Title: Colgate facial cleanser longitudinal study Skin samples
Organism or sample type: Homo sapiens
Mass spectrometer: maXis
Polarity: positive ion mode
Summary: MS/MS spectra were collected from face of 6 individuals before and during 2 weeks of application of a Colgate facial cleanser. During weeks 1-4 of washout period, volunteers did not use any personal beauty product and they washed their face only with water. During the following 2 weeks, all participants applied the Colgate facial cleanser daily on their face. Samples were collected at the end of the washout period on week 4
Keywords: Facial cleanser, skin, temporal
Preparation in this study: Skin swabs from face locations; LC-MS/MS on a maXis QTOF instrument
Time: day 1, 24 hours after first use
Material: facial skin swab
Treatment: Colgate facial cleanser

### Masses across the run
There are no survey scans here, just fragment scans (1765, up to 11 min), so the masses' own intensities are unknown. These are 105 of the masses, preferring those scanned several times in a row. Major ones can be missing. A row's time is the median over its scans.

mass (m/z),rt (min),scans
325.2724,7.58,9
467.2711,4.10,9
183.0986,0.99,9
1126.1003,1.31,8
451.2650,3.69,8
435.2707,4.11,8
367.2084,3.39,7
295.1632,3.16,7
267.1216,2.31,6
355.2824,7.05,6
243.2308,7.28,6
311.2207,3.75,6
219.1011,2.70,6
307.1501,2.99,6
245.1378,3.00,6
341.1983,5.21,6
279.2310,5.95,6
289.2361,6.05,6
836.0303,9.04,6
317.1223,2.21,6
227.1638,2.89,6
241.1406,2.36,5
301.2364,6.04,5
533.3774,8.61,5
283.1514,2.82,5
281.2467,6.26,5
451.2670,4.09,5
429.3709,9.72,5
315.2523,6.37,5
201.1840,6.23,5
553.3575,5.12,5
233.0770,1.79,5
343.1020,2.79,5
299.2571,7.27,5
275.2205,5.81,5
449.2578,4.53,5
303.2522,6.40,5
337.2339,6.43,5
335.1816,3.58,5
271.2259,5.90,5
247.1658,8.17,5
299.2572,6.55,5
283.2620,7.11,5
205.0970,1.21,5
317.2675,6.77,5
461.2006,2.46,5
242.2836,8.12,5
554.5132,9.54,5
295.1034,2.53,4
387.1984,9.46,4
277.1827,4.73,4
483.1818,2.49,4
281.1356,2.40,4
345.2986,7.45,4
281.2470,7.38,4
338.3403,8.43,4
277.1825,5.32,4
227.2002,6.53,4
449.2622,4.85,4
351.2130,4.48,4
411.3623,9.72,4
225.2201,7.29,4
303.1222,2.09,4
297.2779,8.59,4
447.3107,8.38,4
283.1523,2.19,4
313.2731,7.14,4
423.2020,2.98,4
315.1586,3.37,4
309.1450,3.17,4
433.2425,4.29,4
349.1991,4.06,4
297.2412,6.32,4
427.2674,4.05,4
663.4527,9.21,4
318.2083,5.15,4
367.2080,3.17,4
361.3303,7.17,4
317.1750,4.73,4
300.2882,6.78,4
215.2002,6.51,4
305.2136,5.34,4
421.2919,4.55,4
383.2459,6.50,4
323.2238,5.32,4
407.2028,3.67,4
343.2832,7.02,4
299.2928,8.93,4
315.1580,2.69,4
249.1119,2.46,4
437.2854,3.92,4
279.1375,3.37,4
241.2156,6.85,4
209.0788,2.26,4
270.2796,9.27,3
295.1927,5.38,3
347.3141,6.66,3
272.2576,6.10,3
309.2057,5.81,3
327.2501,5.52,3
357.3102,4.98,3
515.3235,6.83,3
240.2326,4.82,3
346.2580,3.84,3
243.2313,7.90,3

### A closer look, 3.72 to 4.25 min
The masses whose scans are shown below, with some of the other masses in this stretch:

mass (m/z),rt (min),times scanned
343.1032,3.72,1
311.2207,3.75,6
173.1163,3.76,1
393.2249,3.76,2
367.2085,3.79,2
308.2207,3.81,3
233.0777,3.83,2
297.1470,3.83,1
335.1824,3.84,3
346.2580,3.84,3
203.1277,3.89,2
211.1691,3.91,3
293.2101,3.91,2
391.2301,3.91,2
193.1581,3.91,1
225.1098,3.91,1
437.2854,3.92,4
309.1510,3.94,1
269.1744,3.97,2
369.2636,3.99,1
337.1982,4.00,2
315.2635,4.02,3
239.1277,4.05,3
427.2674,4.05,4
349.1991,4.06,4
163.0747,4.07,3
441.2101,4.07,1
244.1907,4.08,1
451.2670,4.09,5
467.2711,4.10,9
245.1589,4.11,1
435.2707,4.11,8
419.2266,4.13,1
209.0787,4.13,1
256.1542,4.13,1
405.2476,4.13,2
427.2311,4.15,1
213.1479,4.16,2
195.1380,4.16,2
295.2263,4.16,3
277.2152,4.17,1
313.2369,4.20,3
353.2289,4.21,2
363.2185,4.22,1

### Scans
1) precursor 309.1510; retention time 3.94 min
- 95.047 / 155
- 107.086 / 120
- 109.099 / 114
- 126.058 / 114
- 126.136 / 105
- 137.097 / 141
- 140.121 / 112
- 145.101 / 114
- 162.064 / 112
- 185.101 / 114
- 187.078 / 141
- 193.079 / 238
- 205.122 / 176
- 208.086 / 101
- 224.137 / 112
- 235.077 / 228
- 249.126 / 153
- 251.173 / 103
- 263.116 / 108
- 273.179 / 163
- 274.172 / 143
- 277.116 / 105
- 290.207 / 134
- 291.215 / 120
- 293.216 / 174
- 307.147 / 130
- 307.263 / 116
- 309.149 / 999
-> Fragments with one fitting formula: 145.101 C11H13+, 137.097 C9H13O+, 107.086 C8H11+.

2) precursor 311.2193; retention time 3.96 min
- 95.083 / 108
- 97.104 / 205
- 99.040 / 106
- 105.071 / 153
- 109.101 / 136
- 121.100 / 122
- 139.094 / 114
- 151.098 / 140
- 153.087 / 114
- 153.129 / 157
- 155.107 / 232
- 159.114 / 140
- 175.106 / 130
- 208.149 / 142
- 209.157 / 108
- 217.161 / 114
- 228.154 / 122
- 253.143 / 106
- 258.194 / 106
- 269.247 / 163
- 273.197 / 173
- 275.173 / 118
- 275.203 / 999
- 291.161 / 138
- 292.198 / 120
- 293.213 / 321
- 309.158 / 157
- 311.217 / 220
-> The ion is C18H31O4+. This scan alone may not settle the call.

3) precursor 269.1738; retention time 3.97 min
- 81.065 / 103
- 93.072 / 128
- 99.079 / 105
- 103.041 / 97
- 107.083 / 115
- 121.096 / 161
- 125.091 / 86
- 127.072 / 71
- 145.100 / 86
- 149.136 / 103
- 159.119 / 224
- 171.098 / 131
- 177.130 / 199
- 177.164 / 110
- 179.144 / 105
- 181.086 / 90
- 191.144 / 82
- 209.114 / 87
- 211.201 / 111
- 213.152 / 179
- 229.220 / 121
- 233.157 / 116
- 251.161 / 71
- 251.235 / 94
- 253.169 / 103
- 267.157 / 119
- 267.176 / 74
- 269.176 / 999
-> The ion is C15H25O4+.

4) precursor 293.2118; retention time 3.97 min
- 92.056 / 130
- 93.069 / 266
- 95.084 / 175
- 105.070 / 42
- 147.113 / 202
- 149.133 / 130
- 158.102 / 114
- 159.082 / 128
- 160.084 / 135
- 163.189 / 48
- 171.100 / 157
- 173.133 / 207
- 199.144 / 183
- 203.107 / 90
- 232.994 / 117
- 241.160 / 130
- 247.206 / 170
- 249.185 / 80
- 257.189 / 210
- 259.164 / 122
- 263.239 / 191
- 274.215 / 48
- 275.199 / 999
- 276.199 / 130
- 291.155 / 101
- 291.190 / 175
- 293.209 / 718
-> Likely formula C18H28O3 ([M+H]+, ion C18H29O3+).

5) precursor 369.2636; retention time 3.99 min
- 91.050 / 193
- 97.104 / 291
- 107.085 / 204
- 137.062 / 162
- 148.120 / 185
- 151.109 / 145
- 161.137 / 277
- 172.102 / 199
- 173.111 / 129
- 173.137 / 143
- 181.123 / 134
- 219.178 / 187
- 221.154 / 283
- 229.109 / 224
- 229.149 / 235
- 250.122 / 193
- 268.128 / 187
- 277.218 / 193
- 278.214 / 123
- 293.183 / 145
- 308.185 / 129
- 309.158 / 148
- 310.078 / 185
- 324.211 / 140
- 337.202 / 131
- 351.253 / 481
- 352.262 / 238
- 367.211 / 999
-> Best ion formula, uncertain: C21H37O5+. This scan alone may not settle the call. Some main peaks are unassigned, so the spectrum may be mixed.

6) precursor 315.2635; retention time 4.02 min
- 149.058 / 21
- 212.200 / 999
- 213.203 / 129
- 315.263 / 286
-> Tentatively 2-[3-(decanoylamino)propyl-dimethylazaniumyl]acetate, CCCCCCCCCC(=O)NCCC[N+](C)(C)CC(=O)[O-] (C17H34N2O3, [M+H]+). Confidence 0.54.
Assigned peaks:
  315.263 = C17H35N2O3+ precursor
  212.200 = C13H26NO+
Ranked candidates for C17H34N2O3 [M+H]+:
  2-[3-(decanoylamino)propyl-dimethylazaniumyl]acetate, CCCCCCCCCC(=O)NCCC[N+](C)(C)CC(=O)[O-] (54%)
  something else (46%)

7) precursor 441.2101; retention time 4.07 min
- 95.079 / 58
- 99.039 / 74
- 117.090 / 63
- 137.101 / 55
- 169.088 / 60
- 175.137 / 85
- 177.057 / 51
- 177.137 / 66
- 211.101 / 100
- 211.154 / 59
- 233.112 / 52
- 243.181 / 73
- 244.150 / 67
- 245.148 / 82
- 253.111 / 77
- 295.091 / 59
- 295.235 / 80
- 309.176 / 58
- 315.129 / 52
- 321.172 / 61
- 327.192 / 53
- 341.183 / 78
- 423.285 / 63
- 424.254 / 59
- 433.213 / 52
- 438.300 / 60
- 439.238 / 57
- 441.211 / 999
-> The ion is C20H34NaO9+. This ion alone may not settle the call.

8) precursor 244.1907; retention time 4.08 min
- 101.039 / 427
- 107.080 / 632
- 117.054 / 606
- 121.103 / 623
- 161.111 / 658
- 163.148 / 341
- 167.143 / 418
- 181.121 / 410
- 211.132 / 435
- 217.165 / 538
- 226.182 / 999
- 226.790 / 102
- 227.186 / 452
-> Best ion formula, uncertain: C13H26NO3+.

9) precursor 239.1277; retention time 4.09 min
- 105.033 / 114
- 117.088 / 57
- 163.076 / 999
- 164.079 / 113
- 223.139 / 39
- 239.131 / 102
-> Likely formula C13H18O4 ([M+H]+, ion C13H19O4+). Confidence 0.84. Likely class: Benzene and substituted derivatives. This scan alone may not settle the call.
Assigned peaks:
  163.076 = C10H11O2+
  105.033 = C7H5O+
Ranked candidates for C13H18O4 [M+H]+:
  1-(2-hydroxypropoxy)propan-2-yl benzoate, CC(O)COCC(C)OC(=O)c1ccccc1 (29%)
  1-(1-hydroxypropan-2-yloxy)propan-2-yl benzoate, CC(CO)OCC(C)OC(=O)c1ccccc1 (6%)
  something else (65%)

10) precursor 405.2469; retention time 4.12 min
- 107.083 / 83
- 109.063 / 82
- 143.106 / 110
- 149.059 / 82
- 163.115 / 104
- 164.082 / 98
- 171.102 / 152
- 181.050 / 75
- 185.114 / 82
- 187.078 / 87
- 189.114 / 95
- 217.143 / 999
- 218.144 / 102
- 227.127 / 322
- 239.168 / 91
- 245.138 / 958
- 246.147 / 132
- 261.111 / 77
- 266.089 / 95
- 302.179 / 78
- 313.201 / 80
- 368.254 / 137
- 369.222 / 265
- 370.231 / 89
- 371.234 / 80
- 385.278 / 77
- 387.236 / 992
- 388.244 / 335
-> Best ion formula, uncertain: C20H37O8+.
Assigned peaks:
  387.236 = C20H35O7+
  313.201 = C17H29O5+
  245.138 = C12H21O5+
  227.127 = C12H19O4+
  217.143 = C11H21O4+
  181.050 = C9H9O4+
  171.102 = C9H15O3+
  149.059 = C9H9O2+
  143.106 = C8H15O2+

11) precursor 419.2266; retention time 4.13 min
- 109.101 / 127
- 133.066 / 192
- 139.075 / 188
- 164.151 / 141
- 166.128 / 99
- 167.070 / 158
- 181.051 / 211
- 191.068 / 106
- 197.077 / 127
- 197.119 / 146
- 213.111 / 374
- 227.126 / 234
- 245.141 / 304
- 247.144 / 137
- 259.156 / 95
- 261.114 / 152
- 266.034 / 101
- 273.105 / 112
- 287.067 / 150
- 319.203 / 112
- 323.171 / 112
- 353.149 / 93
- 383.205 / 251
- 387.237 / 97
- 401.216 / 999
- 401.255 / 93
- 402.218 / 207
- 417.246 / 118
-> Best ion formula, uncertain: C20H35O9+.
Assigned peaks:
  401.216 = C20H33O8+
  383.205 = C20H31O7+
  323.171 = C14H27O8+
  259.156 = C13H23O5+
  227.126 = C12H19O4+
  213.111 = C11H17O4+
  167.070 = C9H11O3+
  139.075 = C8H11O2+
  133.066 = C9H9O+
  109.101 = C8H13+

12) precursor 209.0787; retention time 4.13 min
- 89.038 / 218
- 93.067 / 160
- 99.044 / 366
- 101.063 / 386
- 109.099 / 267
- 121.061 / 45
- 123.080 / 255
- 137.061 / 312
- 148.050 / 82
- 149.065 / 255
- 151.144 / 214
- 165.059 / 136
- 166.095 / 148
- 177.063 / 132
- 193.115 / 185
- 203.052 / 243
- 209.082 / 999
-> Best ion formula, uncertain: C11H13O4+. This scan alone may not settle the call. Some main peaks are unassigned, so the spectrum may be mixed.

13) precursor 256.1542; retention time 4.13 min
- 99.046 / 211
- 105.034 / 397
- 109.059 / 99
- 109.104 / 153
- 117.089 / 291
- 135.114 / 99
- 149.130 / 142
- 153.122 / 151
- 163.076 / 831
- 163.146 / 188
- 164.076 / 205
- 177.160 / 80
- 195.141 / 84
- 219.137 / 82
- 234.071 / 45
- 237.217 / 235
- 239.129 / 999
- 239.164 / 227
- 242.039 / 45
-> The ion is C13H22NO4+. This ion alone may not settle the call. Confidence 0.95.
Assigned peaks:
  239.129 = C13H19O4+
  163.076 = C10H11O2+
  105.034 = C7H5O+

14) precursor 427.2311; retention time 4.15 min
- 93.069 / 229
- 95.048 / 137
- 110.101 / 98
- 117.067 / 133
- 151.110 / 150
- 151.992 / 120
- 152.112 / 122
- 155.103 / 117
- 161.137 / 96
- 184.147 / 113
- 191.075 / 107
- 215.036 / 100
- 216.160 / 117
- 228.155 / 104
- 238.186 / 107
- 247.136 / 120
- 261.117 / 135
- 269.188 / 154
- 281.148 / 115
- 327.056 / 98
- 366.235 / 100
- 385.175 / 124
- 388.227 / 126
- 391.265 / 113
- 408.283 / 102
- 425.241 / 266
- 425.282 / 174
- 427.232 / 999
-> The ion is C20H36NaO8+. This ion alone may not settle the call.

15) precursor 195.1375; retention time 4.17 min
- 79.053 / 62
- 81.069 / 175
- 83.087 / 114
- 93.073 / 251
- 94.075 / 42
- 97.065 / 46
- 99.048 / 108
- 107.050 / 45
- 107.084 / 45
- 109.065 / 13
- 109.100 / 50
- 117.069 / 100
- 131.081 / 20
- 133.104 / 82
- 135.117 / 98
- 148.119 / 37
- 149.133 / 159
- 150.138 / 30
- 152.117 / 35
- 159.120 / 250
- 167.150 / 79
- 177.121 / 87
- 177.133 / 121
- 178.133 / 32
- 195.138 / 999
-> The ion is C12H19O2+.

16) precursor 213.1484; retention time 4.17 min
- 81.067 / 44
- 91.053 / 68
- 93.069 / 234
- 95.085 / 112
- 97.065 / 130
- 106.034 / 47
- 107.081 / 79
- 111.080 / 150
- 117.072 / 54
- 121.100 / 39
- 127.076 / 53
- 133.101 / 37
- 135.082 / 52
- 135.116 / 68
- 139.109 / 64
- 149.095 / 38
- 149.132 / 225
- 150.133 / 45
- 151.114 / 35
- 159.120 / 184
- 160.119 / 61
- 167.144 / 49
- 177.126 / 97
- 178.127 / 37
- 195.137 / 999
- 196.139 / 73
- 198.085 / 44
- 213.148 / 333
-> Likely formula C12H20O3 ([M+H]+, ion C12H21O3+). Confidence 0.81.
Assigned peaks:
  213.148 = C12H21O3+ precursor
  195.137 = C12H19O2+
  167.144 = C11H19O+
  149.132 = C11H17+
  135.116 = C10H15+
  127.076 = C7H11O2+
  111.080 = C7H11O+
  97.065 = C6H9O+
  95.085 = C7H11+
  93.069 = C7H9+
  91.053 = C7H7+
Ranked candidates:
  Dodecanedioic acid, O=C(O)CCCCCCCCCCC(=O)O as [M+H-H2O]+ (17%)
  oxacyclotridecane-2,9-dione, O=C1CCCCCCC(=O)OCCCC1 as [M+H]+ (5%)
  something else (78%)

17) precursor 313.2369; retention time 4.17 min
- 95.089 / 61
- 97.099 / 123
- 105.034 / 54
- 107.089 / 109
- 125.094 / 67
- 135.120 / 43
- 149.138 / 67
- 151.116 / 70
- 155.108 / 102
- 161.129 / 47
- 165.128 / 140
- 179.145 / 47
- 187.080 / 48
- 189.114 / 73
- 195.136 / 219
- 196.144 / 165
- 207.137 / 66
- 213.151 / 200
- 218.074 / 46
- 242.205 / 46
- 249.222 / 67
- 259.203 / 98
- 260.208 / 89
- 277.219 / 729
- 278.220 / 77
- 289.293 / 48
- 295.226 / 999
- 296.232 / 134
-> The ion is C18H33O4+. This scan alone may not settle the call.

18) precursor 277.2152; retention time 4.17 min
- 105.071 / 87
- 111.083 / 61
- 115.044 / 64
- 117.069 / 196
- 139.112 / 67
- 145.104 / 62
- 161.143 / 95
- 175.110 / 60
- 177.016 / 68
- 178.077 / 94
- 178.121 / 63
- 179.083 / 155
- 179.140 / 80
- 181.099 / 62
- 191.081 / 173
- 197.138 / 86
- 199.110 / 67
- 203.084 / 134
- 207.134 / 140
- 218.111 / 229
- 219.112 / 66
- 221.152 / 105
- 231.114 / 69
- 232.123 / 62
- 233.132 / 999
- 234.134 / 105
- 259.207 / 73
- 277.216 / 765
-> Best ion formula, uncertain: C18H29O2+. Some main peaks are unassigned, so the spectrum may be mixed.

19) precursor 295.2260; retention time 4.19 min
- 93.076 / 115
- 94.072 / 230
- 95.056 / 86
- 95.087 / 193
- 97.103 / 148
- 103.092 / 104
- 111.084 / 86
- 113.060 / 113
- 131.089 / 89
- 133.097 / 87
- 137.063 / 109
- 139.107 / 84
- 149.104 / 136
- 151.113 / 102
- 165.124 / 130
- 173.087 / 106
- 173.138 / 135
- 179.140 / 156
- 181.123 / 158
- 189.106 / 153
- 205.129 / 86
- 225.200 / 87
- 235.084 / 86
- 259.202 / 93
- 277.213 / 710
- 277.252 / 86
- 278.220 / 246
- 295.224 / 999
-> The ion is C18H31O3+.

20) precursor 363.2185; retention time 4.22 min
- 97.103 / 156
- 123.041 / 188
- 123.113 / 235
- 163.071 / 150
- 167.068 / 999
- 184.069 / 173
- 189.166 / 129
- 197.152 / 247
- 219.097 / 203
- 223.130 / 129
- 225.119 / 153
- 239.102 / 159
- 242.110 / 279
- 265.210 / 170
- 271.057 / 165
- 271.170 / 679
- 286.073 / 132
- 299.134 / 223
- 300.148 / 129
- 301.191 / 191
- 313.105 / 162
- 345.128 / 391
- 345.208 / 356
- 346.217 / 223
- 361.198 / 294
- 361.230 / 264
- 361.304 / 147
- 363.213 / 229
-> Best ion formula, uncertain: C21H31O5+. This scan alone may not settle the call. Some main peaks are unassigned, so the spectrum may be mixed.

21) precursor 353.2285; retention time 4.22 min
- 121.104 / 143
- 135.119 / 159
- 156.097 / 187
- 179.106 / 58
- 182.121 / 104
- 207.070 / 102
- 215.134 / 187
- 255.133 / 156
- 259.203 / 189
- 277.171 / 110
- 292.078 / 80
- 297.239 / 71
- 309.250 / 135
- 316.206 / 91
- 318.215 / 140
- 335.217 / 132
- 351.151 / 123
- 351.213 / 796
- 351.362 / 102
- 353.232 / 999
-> Best ion formula, uncertain: C20H33O5+. This scan alone may not settle the call. Some main peaks are unassigned, so the spectrum may be mixed.

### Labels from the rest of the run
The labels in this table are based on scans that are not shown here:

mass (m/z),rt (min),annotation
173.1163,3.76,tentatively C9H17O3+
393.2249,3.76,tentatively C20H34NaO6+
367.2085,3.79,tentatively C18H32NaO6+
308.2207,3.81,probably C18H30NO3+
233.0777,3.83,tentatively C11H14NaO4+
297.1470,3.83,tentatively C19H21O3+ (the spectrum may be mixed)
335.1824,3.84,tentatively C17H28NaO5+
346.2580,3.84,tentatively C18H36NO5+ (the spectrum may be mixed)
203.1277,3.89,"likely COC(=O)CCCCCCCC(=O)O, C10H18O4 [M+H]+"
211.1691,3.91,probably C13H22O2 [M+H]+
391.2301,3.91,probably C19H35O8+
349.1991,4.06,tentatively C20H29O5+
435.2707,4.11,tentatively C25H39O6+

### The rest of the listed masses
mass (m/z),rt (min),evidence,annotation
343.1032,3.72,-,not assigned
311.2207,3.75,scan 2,probably C18H31O4+
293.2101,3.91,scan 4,probably C18H28O3 [M+H]+
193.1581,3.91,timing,probably [M+H-H2O]+ of the molecule that gives 211.1691 (C13H22O2)
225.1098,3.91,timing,probably [M+Na]+ of the molecule that gives 203.1277 (likely COC(=O)CCCCCCCC(=O)O)
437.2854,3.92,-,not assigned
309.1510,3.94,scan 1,not assigned
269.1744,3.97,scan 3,probably C15H25O4+
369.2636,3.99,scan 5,tentatively C21H37O5+ (the spectrum may be mixed)
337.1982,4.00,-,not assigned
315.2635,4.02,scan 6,"tentatively 2-[3-(decanoylamino)propyl-dimethylazaniumyl]acetate, C17H34N2O3 [M+H]+, usually a lab contaminant"
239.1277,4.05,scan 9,probably C13H18O4 [M+H]+
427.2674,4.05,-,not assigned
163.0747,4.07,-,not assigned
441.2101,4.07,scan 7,probably C20H34NaO9+
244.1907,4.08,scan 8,tentatively C13H26NO3+
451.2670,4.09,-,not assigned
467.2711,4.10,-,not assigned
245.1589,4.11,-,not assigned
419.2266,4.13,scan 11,tentatively C20H35O9+
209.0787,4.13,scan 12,tentatively C11H13O4+ (the spectrum may be mixed)
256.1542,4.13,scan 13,probably C13H22NO4+
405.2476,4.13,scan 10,tentatively C20H37O8+
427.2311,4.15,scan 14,probably C20H36NaO8+
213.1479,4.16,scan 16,probably C12H20O3 [M+H]+
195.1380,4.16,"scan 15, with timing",probably [M+H-H2O]+ of the molecule that gives 213.1479 (C12H20O3)
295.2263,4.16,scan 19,probably C18H31O3+
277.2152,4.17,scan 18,tentatively C18H29O2+ (the spectrum may be mixed)
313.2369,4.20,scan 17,probably C18H33O4+
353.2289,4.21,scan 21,tentatively C20H33O5+ (the spectrum may be mixed)
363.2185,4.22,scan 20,tentatively C21H31O5+ (the spectrum may be mixed)

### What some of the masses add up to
- At 3.89 min, 2 masses probably come from one molecule, likely COC(=O)CCCCCCCC(=O)O (C10H18O4): 203.1277 [M+H]+ and 225.1098 [M+Na]+.
- At 3.91 min, 2 masses probably come from one molecule, C13H22O2: 211.1691 [M+H]+ and 193.1581 [M+H-H2O]+.
- At 4.16 min, 2 masses probably come from one molecule, C12H20O3: 213.1479 [M+H]+ and 195.1380 [M+H-H2O]+.